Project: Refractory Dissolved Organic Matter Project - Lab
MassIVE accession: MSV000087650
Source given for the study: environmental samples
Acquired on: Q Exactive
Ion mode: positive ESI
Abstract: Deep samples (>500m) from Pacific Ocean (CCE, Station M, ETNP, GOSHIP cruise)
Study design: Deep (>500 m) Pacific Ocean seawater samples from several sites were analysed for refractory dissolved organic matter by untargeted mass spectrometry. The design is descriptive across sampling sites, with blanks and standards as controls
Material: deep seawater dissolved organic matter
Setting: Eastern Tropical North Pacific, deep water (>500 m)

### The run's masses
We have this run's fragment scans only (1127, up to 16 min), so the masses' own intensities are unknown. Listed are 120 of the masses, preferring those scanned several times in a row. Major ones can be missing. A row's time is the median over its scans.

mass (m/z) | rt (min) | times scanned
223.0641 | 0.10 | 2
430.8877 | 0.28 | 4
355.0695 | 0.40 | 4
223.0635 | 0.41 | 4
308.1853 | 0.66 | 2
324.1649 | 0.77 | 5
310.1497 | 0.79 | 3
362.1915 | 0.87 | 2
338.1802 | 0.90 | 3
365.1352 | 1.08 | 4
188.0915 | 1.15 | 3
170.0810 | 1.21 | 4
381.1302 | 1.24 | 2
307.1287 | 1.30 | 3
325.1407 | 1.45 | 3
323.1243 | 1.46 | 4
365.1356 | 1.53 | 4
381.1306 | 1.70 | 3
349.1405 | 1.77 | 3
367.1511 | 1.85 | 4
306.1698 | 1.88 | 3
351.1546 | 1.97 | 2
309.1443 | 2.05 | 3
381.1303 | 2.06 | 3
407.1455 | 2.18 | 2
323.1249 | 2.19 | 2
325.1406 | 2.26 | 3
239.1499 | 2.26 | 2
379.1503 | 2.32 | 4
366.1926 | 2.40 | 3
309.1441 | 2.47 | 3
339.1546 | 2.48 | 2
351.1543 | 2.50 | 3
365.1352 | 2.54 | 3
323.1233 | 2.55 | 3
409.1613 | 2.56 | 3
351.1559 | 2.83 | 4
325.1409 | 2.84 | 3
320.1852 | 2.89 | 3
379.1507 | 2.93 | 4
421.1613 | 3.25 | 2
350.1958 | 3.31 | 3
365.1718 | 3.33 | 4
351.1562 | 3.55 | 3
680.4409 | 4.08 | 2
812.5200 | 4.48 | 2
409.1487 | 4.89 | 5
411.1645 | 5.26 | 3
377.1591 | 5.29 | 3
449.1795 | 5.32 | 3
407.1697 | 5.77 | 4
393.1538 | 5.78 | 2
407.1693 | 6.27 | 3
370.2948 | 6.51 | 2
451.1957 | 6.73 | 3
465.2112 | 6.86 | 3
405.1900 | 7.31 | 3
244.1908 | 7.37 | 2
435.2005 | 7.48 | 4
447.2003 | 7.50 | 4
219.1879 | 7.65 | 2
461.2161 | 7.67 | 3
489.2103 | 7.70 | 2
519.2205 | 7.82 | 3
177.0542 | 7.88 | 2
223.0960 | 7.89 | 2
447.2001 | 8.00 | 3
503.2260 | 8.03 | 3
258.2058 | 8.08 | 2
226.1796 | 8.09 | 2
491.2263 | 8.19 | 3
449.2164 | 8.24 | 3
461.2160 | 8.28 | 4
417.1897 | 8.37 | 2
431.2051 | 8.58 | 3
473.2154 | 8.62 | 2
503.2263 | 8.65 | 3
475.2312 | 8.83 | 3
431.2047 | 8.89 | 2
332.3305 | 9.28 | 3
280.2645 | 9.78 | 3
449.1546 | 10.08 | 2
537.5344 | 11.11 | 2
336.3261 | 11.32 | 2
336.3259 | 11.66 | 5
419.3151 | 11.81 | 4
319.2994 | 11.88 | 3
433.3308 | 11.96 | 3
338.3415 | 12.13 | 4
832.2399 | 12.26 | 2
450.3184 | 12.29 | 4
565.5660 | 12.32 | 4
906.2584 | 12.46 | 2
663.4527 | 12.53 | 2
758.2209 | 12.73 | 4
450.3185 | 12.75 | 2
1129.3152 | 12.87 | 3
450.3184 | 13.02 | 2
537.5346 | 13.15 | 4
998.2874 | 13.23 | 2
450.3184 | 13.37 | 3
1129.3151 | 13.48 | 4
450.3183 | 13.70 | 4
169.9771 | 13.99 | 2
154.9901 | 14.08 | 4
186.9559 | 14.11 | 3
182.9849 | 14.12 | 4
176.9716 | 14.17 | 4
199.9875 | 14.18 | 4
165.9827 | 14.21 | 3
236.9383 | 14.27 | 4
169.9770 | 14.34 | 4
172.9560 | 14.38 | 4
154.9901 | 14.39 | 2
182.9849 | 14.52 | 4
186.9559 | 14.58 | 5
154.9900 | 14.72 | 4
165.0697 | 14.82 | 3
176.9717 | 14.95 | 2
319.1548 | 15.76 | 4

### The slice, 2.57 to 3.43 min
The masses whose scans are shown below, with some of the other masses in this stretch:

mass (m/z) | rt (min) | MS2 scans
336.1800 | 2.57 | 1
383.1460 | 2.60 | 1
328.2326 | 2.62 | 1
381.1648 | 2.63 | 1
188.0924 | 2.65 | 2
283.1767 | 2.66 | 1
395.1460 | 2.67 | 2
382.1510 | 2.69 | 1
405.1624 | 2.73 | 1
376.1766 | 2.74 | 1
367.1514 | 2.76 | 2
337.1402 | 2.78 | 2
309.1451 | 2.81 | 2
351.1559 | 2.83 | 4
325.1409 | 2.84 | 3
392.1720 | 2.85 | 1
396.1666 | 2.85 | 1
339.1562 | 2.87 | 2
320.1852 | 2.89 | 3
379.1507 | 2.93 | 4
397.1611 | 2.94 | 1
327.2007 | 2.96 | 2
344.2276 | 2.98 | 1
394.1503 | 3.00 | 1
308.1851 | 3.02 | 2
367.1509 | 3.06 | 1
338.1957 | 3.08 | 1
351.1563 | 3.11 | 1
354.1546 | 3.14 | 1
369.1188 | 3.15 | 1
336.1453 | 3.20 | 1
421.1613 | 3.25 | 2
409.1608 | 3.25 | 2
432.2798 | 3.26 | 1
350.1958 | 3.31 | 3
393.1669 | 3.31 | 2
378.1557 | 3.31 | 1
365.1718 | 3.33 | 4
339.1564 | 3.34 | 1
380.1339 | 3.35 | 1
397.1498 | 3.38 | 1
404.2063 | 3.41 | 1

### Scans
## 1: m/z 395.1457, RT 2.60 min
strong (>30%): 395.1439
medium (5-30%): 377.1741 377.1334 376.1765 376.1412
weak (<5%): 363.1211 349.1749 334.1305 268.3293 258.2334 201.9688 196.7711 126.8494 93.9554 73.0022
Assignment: Ion formula probably C21H24NaO6+.

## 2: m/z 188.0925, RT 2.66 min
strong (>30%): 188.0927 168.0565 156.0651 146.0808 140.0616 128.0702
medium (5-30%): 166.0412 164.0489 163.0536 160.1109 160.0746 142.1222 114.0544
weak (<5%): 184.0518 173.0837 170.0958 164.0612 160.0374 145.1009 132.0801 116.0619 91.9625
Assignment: Losses from the precursor: CH4O to 156.0651, C2H2O to 146.0808, C2H4O2 to 128.0702. Fragments with one fitting formula: 156.0651 C7H10NO3+, 146.0808 C6H12NO3+, 128.0702 C6H10NO2+, 114.0544 C5H8NO2+.

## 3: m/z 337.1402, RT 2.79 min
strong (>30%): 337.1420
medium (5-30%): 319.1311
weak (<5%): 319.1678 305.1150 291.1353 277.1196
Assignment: Likely metal adduct ion.

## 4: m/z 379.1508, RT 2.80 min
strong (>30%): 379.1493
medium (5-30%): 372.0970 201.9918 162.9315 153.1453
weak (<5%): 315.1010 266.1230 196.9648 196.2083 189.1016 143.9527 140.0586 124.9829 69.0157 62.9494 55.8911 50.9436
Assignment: Ion formula probably C21H24NaO5+. A better scan would help confirm this.

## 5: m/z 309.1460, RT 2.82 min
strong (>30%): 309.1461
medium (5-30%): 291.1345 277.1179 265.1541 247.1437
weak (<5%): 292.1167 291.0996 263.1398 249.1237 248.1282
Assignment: Losses from the precursor: H2O to 291.1345, CH2O2 to 263.1398, C2H4O2 to 249.1237.

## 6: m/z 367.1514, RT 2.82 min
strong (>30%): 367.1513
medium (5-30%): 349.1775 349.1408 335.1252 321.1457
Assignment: Ion formula probably C20H24NaO5+.
Annotated peaks: 321.1457 C19H22NaO3+ | 335.1252 C19H20NaO4+ | 349.1408 C20H22NaO4+ | 367.1513 C20H24NaO5+ (precursor)

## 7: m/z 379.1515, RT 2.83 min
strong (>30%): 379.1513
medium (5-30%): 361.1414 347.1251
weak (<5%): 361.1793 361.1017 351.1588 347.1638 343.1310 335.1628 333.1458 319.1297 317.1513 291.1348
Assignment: Losses from the precursor: CH4O to 347.1251, CH2O2 to 333.1458, C2H4O2 to 319.1297.

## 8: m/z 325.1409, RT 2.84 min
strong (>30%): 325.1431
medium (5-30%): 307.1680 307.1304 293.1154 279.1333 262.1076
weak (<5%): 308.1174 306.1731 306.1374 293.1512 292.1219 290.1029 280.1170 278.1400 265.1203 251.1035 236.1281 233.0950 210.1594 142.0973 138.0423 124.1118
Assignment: Losses from the precursor: H2O to 307.1304, H2O + NH3 to 290.1029, C2H4O2 to 265.1203. Fragments with one fitting formula: 142.0973 C6H12N3O+, 124.1118 C8H14N+.

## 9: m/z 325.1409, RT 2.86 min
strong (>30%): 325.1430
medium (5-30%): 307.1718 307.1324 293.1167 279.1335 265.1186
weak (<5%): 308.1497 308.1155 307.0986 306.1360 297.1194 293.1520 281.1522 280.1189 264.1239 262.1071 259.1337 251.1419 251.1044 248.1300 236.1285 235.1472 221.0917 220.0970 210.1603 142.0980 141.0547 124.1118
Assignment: Losses from the precursor: CH3NO to 280.1189, C2H4O2 to 265.1186. Fragments with one fitting formula: 124.1118 C8H14N+.

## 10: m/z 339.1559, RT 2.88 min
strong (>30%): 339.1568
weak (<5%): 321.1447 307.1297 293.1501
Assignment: Ion formula probably C16H23N2O6+. Another ion of the same compound would help confirm this.

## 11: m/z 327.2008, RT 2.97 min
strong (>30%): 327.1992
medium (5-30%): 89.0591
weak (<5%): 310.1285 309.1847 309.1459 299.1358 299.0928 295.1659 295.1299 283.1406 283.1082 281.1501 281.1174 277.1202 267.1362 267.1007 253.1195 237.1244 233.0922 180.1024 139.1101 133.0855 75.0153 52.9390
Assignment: Likely heptaethylene glycol, OCCOCCOCCOCCOCCOCCOCCO (C14H30O8, [M+H]+).

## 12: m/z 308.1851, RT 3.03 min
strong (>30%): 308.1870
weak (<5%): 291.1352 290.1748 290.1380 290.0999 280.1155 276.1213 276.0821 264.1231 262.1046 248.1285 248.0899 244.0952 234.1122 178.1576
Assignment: Likely metal adduct ion. A better scan would help confirm this.

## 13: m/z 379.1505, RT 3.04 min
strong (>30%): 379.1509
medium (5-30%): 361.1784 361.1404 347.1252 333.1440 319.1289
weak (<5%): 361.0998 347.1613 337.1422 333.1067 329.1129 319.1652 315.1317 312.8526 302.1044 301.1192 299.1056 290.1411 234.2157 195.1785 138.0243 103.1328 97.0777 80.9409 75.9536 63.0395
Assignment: Ion C21H24NaO5+, likely [M+Na]+ of C21H24O5; structure open.
Annotated peaks: 301.1192 C19H18NaO2+ | 319.1289 C19H20NaO3+ | 333.1440 C20H22NaO3+ | 337.1422 C21H21O4+ | 347.1252 C20H20NaO4+ | 361.1404 C21H22NaO4+ | 379.1509 C21H24NaO5+ (precursor)

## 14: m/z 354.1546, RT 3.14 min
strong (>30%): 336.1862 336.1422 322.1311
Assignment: Ion formula probably C17H24NO7+. A better scan would help confirm this.

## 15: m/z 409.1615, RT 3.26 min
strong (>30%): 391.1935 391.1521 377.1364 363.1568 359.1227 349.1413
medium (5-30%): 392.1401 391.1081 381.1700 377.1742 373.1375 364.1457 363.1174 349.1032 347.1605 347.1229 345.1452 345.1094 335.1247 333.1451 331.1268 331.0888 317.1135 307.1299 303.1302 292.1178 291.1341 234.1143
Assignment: The ion is C22H26NaO6+. A better scan would help confirm this.

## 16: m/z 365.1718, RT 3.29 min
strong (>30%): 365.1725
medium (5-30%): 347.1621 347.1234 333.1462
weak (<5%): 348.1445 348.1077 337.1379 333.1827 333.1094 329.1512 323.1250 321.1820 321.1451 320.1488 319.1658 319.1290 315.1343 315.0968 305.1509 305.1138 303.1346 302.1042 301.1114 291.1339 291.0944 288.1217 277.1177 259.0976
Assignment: Ion formula probably C19H21N6O2+. Another ion of the same compound would help confirm this.

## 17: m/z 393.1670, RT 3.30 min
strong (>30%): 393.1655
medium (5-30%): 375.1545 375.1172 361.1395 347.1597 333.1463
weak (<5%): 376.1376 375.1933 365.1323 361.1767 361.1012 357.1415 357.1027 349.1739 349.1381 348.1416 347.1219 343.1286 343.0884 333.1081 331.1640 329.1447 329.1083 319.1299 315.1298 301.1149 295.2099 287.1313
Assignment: Ion formula probably C22H26NaO5+. A better scan would help confirm this.

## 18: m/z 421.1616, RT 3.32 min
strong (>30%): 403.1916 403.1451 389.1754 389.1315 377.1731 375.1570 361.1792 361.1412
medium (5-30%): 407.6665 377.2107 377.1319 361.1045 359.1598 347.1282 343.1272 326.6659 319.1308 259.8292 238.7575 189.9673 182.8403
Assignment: Ion formula probably C23H26NaO6+. A better scan would help confirm this.

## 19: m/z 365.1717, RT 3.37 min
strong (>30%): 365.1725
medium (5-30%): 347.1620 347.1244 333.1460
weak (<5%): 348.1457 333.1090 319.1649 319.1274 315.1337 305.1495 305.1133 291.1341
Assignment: Losses from the precursor: CH2O2 to 319.1649, C2H4O2 to 305.1495.

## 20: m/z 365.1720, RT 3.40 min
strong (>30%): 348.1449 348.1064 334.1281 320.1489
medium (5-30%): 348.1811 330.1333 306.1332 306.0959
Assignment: Losses from the precursor: NH3 to 348.1449, CH5N to 334.1281, H2O + NH3 to 330.1333, CH3NO to 320.1489.

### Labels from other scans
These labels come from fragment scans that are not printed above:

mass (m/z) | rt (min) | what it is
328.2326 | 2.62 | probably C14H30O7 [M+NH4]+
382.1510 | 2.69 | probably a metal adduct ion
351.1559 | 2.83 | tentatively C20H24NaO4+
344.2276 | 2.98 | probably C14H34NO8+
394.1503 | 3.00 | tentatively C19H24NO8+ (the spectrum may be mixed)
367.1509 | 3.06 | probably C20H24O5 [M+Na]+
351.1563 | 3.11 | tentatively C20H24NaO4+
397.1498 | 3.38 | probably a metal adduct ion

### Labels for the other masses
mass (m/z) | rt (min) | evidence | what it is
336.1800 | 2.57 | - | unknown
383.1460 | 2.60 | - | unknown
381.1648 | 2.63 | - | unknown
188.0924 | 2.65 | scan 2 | unknown
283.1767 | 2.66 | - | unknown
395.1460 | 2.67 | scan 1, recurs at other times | tentatively C21H24NaO6+ (perhaps background, or a peak's tail)
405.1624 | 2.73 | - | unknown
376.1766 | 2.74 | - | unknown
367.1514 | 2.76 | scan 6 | tentatively C20H24NaO5+
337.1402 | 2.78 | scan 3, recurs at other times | probably a metal adduct ion (perhaps background, or a peak's tail)
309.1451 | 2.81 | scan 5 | unknown
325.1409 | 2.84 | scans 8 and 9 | unknown
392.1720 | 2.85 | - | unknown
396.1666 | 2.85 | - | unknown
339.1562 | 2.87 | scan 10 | tentatively C16H23N2O6+
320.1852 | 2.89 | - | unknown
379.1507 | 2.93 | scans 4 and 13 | probably C21H24O5 [M+Na]+
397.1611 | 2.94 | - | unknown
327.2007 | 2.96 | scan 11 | likely heptaethylene glycol, C14H30O8 [M+H]+, usually a lab contaminant
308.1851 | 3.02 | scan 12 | probably a metal adduct ion
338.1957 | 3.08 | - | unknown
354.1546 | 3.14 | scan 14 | tentatively C17H24NO7+
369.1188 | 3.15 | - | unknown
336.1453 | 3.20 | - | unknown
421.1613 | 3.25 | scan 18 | tentatively C23H26NaO6+
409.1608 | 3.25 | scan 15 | probably C22H26NaO6+
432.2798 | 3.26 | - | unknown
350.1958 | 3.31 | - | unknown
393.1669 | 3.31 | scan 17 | tentatively C22H26NaO5+
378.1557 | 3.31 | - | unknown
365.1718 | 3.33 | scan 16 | tentatively C19H21N6O2+
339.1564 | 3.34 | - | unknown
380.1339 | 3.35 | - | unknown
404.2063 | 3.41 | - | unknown